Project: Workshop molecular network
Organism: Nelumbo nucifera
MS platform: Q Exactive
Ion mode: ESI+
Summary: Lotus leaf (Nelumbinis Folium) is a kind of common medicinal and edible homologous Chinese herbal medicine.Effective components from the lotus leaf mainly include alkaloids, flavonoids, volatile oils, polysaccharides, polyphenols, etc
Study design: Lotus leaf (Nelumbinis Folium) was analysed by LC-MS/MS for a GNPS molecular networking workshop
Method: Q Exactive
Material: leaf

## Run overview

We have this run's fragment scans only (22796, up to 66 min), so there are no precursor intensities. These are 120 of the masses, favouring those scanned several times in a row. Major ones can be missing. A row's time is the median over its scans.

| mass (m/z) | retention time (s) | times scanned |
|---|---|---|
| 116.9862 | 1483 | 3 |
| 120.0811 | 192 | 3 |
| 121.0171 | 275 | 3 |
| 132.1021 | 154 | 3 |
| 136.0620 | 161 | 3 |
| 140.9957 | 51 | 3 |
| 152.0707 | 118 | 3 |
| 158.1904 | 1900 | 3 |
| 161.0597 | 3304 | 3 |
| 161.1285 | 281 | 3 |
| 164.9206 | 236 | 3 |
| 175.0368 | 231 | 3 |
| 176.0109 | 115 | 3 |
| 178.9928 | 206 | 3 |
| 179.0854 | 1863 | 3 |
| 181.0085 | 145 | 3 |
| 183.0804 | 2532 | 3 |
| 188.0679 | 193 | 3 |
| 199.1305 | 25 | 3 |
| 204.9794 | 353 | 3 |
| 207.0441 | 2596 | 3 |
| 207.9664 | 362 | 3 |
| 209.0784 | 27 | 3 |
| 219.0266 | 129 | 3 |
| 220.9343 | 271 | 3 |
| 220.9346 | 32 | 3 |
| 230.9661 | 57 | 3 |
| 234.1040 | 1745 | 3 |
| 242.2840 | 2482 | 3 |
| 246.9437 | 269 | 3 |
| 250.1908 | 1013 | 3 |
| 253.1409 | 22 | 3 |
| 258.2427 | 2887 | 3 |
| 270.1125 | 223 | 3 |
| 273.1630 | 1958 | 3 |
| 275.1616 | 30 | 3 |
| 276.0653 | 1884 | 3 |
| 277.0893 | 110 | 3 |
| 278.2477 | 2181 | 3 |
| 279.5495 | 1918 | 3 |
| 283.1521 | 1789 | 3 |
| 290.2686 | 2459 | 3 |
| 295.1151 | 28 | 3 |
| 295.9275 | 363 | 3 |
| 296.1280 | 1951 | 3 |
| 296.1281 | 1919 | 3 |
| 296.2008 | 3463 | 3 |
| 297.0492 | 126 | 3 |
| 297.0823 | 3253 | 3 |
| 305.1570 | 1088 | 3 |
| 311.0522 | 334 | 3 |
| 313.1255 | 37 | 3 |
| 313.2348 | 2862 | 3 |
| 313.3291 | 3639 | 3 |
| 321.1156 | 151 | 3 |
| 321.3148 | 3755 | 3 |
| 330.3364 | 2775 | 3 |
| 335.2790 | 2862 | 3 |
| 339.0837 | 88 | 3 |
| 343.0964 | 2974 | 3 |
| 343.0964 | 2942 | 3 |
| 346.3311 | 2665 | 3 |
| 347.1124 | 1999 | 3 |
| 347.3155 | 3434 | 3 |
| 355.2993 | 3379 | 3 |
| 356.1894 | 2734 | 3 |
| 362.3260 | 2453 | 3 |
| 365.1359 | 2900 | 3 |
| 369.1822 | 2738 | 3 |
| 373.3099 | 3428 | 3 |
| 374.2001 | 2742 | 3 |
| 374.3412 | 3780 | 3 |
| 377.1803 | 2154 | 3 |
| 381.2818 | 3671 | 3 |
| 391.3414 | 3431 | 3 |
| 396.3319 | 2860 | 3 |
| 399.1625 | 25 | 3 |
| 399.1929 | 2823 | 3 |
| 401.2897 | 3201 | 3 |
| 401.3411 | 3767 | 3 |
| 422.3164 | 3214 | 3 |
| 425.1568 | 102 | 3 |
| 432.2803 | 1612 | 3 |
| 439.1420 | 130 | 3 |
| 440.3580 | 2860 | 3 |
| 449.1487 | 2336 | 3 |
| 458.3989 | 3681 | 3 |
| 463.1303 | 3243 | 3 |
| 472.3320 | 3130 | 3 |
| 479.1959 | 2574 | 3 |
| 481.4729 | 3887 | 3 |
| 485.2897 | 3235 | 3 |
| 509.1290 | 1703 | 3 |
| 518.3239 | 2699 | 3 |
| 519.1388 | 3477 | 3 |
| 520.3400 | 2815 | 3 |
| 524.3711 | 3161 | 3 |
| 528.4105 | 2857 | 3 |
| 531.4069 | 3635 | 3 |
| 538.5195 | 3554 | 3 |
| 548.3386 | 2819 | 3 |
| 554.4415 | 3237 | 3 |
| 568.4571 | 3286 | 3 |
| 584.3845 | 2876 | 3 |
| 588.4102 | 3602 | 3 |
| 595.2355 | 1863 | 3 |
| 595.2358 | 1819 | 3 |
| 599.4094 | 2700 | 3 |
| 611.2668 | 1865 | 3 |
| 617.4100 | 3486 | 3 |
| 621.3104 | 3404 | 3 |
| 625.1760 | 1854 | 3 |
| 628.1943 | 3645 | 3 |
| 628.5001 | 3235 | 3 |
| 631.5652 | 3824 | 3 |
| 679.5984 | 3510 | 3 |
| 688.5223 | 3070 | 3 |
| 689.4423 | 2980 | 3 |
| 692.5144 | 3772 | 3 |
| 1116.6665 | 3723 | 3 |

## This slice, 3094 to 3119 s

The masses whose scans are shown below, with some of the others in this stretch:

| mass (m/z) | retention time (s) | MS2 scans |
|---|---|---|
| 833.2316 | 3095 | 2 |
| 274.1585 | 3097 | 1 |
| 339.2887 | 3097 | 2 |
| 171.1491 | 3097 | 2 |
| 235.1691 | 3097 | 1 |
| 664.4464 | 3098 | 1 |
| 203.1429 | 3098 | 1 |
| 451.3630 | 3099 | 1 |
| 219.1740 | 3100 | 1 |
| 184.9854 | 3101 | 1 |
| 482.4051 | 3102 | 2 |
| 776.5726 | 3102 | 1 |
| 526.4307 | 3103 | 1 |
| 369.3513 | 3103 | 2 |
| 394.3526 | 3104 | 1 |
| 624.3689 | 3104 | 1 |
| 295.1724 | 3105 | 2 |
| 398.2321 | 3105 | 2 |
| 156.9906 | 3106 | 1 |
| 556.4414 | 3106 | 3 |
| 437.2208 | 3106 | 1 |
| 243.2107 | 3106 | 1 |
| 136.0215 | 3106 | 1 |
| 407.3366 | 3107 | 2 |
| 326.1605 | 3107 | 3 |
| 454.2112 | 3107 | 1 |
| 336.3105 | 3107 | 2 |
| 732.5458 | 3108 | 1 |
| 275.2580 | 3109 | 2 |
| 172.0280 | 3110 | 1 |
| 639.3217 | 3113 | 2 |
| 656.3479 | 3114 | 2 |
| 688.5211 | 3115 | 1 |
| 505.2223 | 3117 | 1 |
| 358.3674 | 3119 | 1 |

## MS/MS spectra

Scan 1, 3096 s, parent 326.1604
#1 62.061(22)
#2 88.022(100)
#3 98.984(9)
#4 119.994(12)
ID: [M+H]+ of C17H27NOS2; a weak lead is CN(C)C(=S)Sc1cc(C(C)(C)C)c(O)c(C(C)(C)C)c1 or something close to it. Estimated probability 0.51.
Peaks:
- 119.994 = C3H6NS2+
- 88.022 = C3H6NS+
- 62.061 = C2H8NO+
Structure candidates for C17H27NOS2 [M+H]+, most likely first:
- CN(C)C(=S)Sc1cc(C(C)(C)C)c(O)c(C(C)(C)C)c1 39%
- other 61%

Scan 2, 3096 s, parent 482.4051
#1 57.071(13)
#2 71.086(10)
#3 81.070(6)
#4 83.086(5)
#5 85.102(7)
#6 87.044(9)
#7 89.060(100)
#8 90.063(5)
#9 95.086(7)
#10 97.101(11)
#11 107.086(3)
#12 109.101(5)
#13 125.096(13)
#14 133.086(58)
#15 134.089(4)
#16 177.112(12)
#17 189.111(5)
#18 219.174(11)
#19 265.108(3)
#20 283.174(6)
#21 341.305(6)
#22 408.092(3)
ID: Likely formula C25H52O7 ([M+NH4]+, ion C25H56NO7+). Estimated probability 0.89. Likely class: Organooxygen compounds.
Peaks:
- 219.174 = C15H23O+
- 189.111 = C9H17O4+
- 125.096 = C8H13O+
- 109.101 = C8H13+
- 97.101 = C7H13+
- 95.086 = C7H11+
- 87.044 = C4H7O2+
- 85.102 = C6H13+
- 83.086 = C6H11+
- 81.070 = C6H9+
- 71.086 = C5H11+
- 57.071 = C4H9+
Structure candidates for C25H52O7 [M+NH4]+, most likely first:
- CCCCCCCCCCCCCOCCOCCOCCOCCOCCOCCO 21%
- CCCCCCCCCCCC(C)OCCOCCOCCOCCOCCOCCO (in silico) 12%
- CC(C)CCCCCCCCCCOCCOCCOCCOCCOCCOCCO 3%
- other 64%

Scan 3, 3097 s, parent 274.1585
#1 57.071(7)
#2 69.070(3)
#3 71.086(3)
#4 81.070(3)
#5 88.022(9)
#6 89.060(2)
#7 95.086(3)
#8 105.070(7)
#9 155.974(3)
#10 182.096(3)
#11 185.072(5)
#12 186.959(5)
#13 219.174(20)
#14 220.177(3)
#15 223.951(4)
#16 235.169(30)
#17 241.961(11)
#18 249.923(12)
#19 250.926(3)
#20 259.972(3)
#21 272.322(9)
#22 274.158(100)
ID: Small ions: 105.070 C8H9+, 95.086 C7H11+, 89.060 C4H9O2+, 81.070 C6H9+, 71.086 C5H11+, 69.070 C5H9+.

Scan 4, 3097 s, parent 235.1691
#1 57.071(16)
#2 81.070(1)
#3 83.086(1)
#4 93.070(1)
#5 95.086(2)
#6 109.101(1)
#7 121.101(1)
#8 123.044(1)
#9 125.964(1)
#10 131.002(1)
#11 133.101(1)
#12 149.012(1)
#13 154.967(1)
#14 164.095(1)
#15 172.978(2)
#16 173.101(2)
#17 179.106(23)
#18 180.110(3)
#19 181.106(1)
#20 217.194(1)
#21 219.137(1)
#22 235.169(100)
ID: [M+H]+ of C15H22O2; a weak lead is 3,5-Ditert-butyl-4-hydroxybenzaldehyde, CC(C)(C)c1cc(C=O)cc(C(C)(C)C)c1O or something close to it. Estimated probability 0.54.
Peaks:
- 235.169 = C15H23O2+ (precursor)
- 179.106 = C11H15O2+
- 121.101 = C9H13+
- 109.101 = C8H13+
- 95.086 = C7H11+
- 83.086 = C6H11+
- 81.070 = C6H9+
- 57.071 = C4H9+
Structure candidates for C15H22O2 [M+H]+, most likely first:
- 3,5-Ditert-butyl-4-hydroxybenzaldehyde, CC(C)(C)c1cc(C=O)cc(C(C)(C)C)c1O 41%
- 3,5-Di-tert-butylsalicylaldehyde, CC(C)(C)c1cc(C=O)c(O)c(C(C)(C)C)c1 6%
- other 53%

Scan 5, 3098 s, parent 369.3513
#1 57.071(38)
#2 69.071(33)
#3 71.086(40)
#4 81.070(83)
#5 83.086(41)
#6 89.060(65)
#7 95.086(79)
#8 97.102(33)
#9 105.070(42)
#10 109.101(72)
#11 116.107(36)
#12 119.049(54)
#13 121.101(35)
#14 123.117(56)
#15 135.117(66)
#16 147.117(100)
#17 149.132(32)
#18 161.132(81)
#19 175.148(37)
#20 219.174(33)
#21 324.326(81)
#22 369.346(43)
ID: [M+H-H2O]+ of C27H46O; probably Cholesterol, CC(C)CCCC(C)C1CCC2C3CC=C4CC(O)CCC4(C)C3CCC12C or a near isomer. Estimated probability 0.80. Likely class: Steroids and steroid derivatives.
Peaks:
- 175.148 = C13H19+
- 161.132 = C12H17+
- 149.132 = C11H17+
- 147.117 = C11H15+
- 135.117 = C10H15+
- 123.117 = C9H15+
- 121.101 = C9H13+
- 109.101 = C8H13+
- 105.070 = C8H9+
- 97.102 = C7H13+
- 95.086 = C7H11+
- 83.086 = C6H11+
- 81.070 = C6H9+
- 71.086 = C5H11+
- 69.071 = C5H9+
- 57.071 = C4H9+
Structure candidates, most likely first:
- Cholesterol, CC(C)CCCC(C)C1CCC2C3CC=C4CC(O)CCC4(C)C3CCC12C as [M+H-H2O]+ 32%
- CC(C)CCCC(C)C1CC2C3CC=C4CC(O)CCC4(C)C3CCC2(C)C1 as [M+H-H2O]+ 9%
- CCCCCCC(C)C1CCC2C3CC=C4CC(O)CCC4(C)C3CCC12C as [M+H-H2O]+ 9%
- 5-beta-cholestan-3-beta,6-beta-diol, CC(C)CCCC(C)C1CCC2C3CC(O)C4CC(O)CCC4(C)C3CCC12C as [M+H-2H2O]+ 7%
- Cholesta-3,5-diene, CC(C)CCCC(C)C1CCC2C3CC=C4C=CCCC4(C)C3CCC12C as [M+H]+ 5%
- other 38%

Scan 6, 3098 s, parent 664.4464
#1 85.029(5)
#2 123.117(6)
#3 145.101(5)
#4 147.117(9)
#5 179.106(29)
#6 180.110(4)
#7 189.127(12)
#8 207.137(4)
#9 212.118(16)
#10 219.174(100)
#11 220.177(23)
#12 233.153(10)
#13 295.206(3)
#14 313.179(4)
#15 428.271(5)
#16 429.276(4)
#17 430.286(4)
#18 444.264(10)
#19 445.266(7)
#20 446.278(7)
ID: Small ions: 147.117 C11H15+, 145.101 C11H13+, 123.117 C9H15+.

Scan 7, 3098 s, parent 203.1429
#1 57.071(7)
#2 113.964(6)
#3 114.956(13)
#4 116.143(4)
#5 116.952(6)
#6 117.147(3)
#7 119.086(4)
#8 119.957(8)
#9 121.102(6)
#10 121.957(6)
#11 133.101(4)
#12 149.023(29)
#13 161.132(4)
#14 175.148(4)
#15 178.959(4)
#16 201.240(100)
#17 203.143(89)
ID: The ion is C14H19O+. May be an in-source fragment. Much of the strong signal is not assigned to this ion.

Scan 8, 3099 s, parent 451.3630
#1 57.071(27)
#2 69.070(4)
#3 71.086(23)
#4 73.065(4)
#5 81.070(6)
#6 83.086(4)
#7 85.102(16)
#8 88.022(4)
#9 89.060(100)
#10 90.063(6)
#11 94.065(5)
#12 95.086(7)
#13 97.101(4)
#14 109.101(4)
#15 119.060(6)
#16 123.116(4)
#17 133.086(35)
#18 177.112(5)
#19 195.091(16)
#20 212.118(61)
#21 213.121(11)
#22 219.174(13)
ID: [M+H]+ of C24H50O7; a weak lead is Hexaethylene glycol monododecyl ether, CCCCCCCCCCCCOCCOCCOCCOCCOCCOCCO or something close to it. Estimated probability 0.50. Likely class: Organooxygen compounds.
Peaks:
- 219.174 = C15H23O+
- 123.116 = C9H15+
- 109.101 = C8H13+
- 97.101 = C7H13+
- 95.086 = C7H11+
- 85.102 = C6H13+
- 81.070 = C6H9+
- 73.065 = C4H9O+
- 71.086 = C5H11+
- 69.070 = C5H9+
- 57.071 = C4H9+

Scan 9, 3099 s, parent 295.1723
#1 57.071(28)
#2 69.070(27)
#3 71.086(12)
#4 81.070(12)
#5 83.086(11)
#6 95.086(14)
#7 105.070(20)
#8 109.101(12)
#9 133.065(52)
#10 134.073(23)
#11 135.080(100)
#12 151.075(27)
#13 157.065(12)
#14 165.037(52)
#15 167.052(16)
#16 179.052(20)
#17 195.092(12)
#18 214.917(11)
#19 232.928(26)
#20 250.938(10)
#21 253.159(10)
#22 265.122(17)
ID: Candidate ion formulas, none certain: C17H27O2S+ 0.87. If C17H27O2S+: assigned ions: 179.052 C10H11OS+, 167.052 C9H11OS+, 165.037 C9H9OS+, 157.065 C11H9O+, 151.075 C9H11O2+, 135.080 C9H11O+, 133.065 C9H9O+, 109.101 C8H13+, 105.070 C8H9+, 95.086 C7H11+, 83.086 C6H11+, 81.070 C6H9+, 71.086 C5H11+, 69.070 C5H9+, 57.071 C4H9+.

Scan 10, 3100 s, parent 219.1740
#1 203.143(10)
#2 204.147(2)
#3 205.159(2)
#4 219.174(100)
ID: Likely formula C15H22O ([M+H]+, ion C15H23O+). Estimated probability 0.79.
Peaks:
- 219.174 = C15H23O+ (precursor)
- 205.159 = C14H21O+
- 203.143 = C14H19O+

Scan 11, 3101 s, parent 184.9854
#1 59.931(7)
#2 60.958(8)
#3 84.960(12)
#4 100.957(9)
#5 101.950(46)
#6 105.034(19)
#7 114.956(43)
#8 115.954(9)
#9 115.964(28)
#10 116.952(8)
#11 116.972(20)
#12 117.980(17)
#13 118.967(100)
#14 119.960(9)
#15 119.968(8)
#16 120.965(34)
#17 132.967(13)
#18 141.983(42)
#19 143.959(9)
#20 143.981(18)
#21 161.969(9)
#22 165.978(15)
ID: Reads as inorganic or metal-containing ion. Estimated probability 0.80.

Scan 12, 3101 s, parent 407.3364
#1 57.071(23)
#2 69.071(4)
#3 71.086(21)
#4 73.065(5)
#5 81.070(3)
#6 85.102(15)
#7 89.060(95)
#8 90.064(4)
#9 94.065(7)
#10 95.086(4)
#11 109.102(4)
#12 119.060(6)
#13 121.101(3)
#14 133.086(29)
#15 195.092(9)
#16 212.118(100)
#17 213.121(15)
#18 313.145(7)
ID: The ion is C22H47O6+. Estimated probability 0.99.
Peaks:
- 109.102 = C8H13+
- 95.086 = C7H11+
- 85.102 = C6H13+
- 73.065 = C4H9O+
- 71.086 = C5H11+
- 69.071 = C5H9+
- 57.071 = C4H9+

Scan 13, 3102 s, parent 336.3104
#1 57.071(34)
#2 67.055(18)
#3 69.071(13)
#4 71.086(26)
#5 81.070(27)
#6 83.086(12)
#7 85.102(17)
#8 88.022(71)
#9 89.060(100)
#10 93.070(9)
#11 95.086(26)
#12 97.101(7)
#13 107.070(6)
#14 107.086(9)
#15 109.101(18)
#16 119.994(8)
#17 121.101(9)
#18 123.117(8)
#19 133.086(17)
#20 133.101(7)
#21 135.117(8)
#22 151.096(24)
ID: [M+NH4]+ of C18H38O4; a weak lead is Triethylene Glycol Monododecyl Ether, CCCCCCCCCCCCOCCOCCOCCO or something close to it. This scan alone may not settle the call. Estimated probability 0.67.
Peaks:
- 151.096 = C6H15O4+
- 135.117 = C10H15+
- 133.101 = C10H13+
- 123.117 = C9H15+
- 121.101 = C9H13+
- 109.101 = C8H13+
- 107.086 = C8H11+
- 107.070 = C4H11O3+
- 97.101 = C7H13+
- 95.086 = C7H11+
- 93.070 = C7H9+
- 85.102 = C6H13+
- 83.086 = C6H11+
- 81.070 = C6H9+
- 71.086 = C5H11+
- 69.071 = C5H9+
- 67.055 = C5H7+
- 57.071 = C4H9+
Structure candidates for C18H38O4 [M+NH4]+, most likely first:
- Triethylene Glycol Monododecyl Ether, CCCCCCCCCCCCOCCOCCOCCO 32%
- other 68%

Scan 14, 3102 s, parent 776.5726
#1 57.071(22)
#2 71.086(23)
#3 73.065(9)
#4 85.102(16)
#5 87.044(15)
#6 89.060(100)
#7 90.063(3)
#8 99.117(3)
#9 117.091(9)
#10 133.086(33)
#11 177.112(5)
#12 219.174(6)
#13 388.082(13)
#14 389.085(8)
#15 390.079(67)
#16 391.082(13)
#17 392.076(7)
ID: Likely formula C38H78O14 ([M+NH4]+, ion C38H82NO14+). Estimated probability 0.88. Likely class: Organooxygen compounds.
Peaks:
- 219.174 = C15H23O+
- 177.112 = C8H17O4+
- 133.086 = C6H13O3+
- 117.091 = C6H13O2+
- 89.060 = C4H9O2+
- 87.044 = C4H7O2+
- 85.102 = C6H13+
- 73.065 = C4H9O+
- 71.086 = C5H11+
- 57.071 = C4H9+
Structure candidates for C38H78O14 [M+NH4]+, most likely first:
- CCCCCCCCCCCCOCCOCCOCCOCCOCCOCCOCCOCCOCCOCCOCCOCCOCCO 47%
- other 53%

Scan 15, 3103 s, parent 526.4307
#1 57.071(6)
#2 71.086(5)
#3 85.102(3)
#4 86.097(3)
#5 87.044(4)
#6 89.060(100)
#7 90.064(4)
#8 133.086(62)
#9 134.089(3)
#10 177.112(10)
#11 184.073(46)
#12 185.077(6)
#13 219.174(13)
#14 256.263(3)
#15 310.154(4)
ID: Small ions: 133.086 C6H13O3+, 89.060 C4H9O2+, 71.086 C5H11+. Possible markers: 133.086 (polyethylene glycol unit), 89.060 (polyethylene glycol unit).

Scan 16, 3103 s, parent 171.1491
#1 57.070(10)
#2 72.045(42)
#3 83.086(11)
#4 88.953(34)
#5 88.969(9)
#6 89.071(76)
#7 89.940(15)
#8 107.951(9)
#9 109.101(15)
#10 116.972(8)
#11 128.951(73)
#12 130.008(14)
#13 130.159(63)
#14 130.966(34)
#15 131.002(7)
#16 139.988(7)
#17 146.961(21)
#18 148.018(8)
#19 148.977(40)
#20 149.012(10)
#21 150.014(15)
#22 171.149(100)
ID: Likely formula C9H18N2O ([M+H]+, ion C9H19N2O+).

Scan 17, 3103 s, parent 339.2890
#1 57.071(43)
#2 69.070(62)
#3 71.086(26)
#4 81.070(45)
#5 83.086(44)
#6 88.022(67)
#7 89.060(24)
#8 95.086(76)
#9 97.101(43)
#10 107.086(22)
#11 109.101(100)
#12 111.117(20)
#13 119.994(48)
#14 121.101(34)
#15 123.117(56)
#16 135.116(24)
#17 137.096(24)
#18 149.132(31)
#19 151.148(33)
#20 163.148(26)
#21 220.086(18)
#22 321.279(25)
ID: The ion is C21H39O3+. Estimated probability 0.99.
Peaks:
- 321.279 = C21H37O2+
- 163.148 = C12H19+
- 151.148 = C11H19+
- 149.132 = C11H17+
- 137.096 = C9H13O+
- 135.116 = C10H15+
- 123.117 = C9H15+
- 121.101 = C9H13+
- 111.117 = C8H15+
- 109.101 = C8H13+
- 107.086 = C8H11+
- 97.101 = C7H13+
- 95.086 = C7H11+
- 83.086 = C6H11+
- 81.070 = C6H9+
- 71.086 = C5H11+
- 69.070 = C5H9+
- 57.071 = C4H9+

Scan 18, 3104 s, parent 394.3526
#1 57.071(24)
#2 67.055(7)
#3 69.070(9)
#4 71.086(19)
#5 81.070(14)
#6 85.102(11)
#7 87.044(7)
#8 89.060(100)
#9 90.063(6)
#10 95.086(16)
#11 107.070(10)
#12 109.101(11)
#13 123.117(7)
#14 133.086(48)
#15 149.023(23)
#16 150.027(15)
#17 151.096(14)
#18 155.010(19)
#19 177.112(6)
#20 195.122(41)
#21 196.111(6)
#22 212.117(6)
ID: Tentative composition C21H48NO5+. This spectrum alone may not be enough to confirm it. Estimated probability 0.64.
Peaks:
- 195.122 = C8H19O5+
- 151.096 = C6H15O4+
- 123.117 = C9H15+
- 109.101 = C8H13+
- 107.070 = C4H11O3+
- 95.086 = C7H11+
- 87.044 = C4H7O2+
- 85.102 = C6H13+
- 81.070 = C6H9+
- 71.086 = C5H11+
- 69.070 = C5H9+
- 67.055 = C5H7+
- 57.071 = C4H9+

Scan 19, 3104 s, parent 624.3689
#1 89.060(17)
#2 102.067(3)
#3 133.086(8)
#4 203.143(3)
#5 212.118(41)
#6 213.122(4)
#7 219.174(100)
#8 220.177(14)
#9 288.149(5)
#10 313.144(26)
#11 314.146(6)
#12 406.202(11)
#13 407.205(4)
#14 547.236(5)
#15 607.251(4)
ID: Small ions: 133.086 C6H13O3+, 89.060 C4H9O2+. Possible markers: 89.060 (polyethylene glycol unit).

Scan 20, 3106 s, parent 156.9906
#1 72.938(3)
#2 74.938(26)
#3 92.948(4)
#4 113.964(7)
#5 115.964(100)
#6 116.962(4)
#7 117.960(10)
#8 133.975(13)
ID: Reads as inorganic or metal-containing ion. Estimated probability 0.80.

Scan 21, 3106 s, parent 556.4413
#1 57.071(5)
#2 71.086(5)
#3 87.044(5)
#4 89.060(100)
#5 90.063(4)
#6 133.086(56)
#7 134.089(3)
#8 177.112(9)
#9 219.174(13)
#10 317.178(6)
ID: [M+NH4]+ of C28H58O9; a weak lead is Octaethylene glycol monododecyl ether, CCCCCCCCCCCCOCCOCCOCCOCCOCCOCCOCCOCCO or something close to it. Estimated probability 0.52. Likely class: Organooxygen compounds.
Peaks:
- 219.174 = C15H23O+
- 177.112 = C8H17O4+
- 133.086 = C6H13O3+
- 89.060 = C4H9O2+
- 87.044 = C4H7O2+
- 71.086 = C5H11+
- 57.071 = C4H9+
Structure candidates for C28H58O9 [M+NH4]+, most likely first:
- Octaethylene glycol monododecyl ether, CCCCCCCCCCCCOCCOCCOCCOCCOCCOCCOCCOCCO 40%
- other 60%

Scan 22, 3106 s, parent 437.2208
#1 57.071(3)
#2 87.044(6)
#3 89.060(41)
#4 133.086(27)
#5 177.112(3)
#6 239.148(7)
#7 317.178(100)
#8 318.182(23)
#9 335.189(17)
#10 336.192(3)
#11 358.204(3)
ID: Small ions: 133.086 C6H13O3+, 89.060 C4H9O2+, 87.044 C4H7O2+. Possible markers: 133.086 (polyethylene glycol unit), 89.060 (polyethylene glycol unit).

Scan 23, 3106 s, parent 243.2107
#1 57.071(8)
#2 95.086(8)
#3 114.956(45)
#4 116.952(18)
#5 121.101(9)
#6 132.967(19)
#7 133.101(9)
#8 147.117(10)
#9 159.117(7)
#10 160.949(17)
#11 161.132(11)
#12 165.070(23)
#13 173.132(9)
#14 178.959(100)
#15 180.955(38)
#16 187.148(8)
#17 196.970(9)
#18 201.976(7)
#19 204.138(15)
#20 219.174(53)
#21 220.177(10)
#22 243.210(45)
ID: Tentative composition C18H27+. May be an in-source fragment. Much of the strong signal is not assigned to this ion.

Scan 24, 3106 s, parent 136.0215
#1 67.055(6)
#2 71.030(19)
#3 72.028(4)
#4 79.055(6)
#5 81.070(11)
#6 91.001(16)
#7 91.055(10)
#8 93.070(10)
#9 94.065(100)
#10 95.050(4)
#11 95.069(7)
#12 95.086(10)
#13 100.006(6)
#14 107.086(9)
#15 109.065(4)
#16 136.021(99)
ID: Tentative composition C7H6NS+. This spectrum alone may not be enough to confirm it. Much of the strong signal is not assigned to this ion.

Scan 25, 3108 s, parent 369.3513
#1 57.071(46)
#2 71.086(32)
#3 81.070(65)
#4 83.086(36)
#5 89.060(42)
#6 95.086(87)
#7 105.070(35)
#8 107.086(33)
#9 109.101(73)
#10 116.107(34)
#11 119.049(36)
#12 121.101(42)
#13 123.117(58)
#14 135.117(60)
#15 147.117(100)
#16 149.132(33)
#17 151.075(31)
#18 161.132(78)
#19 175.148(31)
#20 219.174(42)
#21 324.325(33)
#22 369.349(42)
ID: [M+H-2H2O]+ of C27H48O2; a weak lead is 5-beta-cholestan-3-beta,6-beta-diol, CC(C)CCCC(C)C1CCC2C3CC(O)C4CC(O)CCC4(C)C3CCC12C or something close to it. Estimated probability 0.65. Likely class: Steroids and steroid derivatives.
Peaks:
- 369.349 = C27H45+ (precursor)
- 175.148 = C13H19+
- 161.132 = C12H17+
- 149.132 = C11H17+
- 147.117 = C11H15+
- 135.117 = C10H15+
- 123.117 = C9H15+
- 121.101 = C9H13+
- 109.101 = C8H13+
- 107.086 = C8H11+
- 105.070 = C8H9+
- 95.086 = C7H11+
- 83.086 = C6H11+
- 81.070 = C6H9+
- 71.086 = C5H11+
- 57.071 = C4H9+

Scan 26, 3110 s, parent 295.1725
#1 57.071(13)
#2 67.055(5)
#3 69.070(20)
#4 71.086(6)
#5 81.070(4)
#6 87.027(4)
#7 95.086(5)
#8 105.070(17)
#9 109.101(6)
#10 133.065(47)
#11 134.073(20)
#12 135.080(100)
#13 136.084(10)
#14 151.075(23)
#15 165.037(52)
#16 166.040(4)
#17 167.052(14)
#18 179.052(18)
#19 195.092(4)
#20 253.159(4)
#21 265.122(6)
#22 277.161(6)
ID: The ion is best explained as C17H27O2S+.
Peaks:
- 179.052 = C10H11OS+
- 167.052 = C9H11OS+
- 165.037 = C9H9OS+
- 151.075 = C9H11O2+
- 135.080 = C9H11O+
- 134.073 = C9H10O+•
- 133.065 = C9H9O+
- 109.101 = C8H13+
- 105.070 = C8H9+
- 95.086 = C7H11+
- 81.070 = C6H9+
- 71.086 = C5H11+
- 69.070 = C5H9+
- 67.055 = C5H7+
- 57.071 = C4H9+

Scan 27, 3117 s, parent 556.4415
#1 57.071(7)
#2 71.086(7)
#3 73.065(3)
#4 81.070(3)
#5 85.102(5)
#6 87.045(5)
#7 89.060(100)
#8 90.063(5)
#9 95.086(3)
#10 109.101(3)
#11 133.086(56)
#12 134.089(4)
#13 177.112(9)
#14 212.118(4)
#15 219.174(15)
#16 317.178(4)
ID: [M+NH4]+ of C28H58O9; a weak lead is Octaethylene glycol monododecyl ether, CCCCCCCCCCCCOCCOCCOCCOCCOCCOCCOCCOCCO or something close to it. Estimated probability 0.52.
Peaks:
- 219.174 = C15H23O+
- 177.112 = C8H17O4+
- 133.086 = C6H13O3+
- 89.060 = C4H9O2+
- 87.045 = C4H7O2+
- 85.102 = C6H13+
- 71.086 = C5H11+
- 57.071 = C4H9+
Structure candidates for C28H58O9 [M+NH4]+, most likely first:
- Octaethylene glycol monododecyl ether, CCCCCCCCCCCCOCCOCCOCCOCCOCCOCCOCCOCCO 40%
- other 60%

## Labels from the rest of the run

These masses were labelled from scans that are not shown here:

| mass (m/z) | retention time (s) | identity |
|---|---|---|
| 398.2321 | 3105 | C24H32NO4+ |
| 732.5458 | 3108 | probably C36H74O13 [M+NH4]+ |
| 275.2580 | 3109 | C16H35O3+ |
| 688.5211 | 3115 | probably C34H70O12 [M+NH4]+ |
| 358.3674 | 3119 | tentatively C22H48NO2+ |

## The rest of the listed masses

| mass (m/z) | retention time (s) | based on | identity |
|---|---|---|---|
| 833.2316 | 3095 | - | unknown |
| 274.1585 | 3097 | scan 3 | unknown |
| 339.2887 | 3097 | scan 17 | C21H39O3+ |
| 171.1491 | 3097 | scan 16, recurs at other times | probably C9H18N2O [M+H]+ (perhaps background, or a peak's tail) |
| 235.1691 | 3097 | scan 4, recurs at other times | tentatively 3,5-Ditert-butyl-4-hydroxybenzaldehyde or an isomer, C15H22O2 [M+H]+, usually a lab contaminant (perhaps background, or a peak's tail) |
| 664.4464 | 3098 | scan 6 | unknown |
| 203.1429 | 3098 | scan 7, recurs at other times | probably C14H19O+ (the spectrum may be mixed) (perhaps background, or a peak's tail) |
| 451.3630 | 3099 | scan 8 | tentatively Hexaethylene glycol monododecyl ether or an isomer, C24H50O7 [M+H]+, usually a lab contaminant |
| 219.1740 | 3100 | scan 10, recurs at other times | probably C15H22O [M+H]+ (perhaps background, or a peak's tail) |
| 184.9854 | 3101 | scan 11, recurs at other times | probably an inorganic or metal-containing ion (perhaps background, or a peak's tail) |
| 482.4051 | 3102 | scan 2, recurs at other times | probably C25H52O7 [M+NH4]+ (perhaps background, or a peak's tail) |
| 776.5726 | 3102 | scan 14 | probably C38H78O14 [M+NH4]+ |
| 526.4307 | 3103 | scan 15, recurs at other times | unknown (perhaps background, or a peak's tail) |
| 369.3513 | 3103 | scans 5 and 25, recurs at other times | likely Cholesterol or an isomer, C27H46O [M+H-H2O]+ (perhaps background, or a peak's tail) |
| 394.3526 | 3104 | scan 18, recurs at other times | tentatively C21H48NO5+ (perhaps background, or a peak's tail) |
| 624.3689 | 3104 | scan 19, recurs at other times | unknown (perhaps background, or a peak's tail) |
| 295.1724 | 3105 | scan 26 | C17H27O2S+ |
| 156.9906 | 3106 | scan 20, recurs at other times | probably an inorganic or metal-containing ion (perhaps background, or a peak's tail) |
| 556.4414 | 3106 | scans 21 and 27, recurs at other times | tentatively Octaethylene glycol monododecyl ether or an isomer, C28H58O9 [M+NH4]+, usually a lab contaminant (perhaps background, or a peak's tail) |
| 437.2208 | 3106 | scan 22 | unknown |
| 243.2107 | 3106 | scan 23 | tentatively C18H27+ (the spectrum may be mixed) |
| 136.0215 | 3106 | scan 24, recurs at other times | tentatively C7H6NS+ (the spectrum may be mixed) (perhaps background, or a peak's tail) |
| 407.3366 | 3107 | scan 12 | C22H47O6+ |
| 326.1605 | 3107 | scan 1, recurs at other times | tentatively CN(C)C(=S)Sc1cc(C(C)(C)C)c(O)c(C(C)(C)C)c1 or an isomer, C17H27NOS2 [M+H]+ (perhaps background, or a peak's tail) |
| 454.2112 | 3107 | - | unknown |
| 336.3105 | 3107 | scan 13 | tentatively Triethylene Glycol Monododecyl Ether or an isomer, C18H38O4 [M+NH4]+, usually a lab contaminant |
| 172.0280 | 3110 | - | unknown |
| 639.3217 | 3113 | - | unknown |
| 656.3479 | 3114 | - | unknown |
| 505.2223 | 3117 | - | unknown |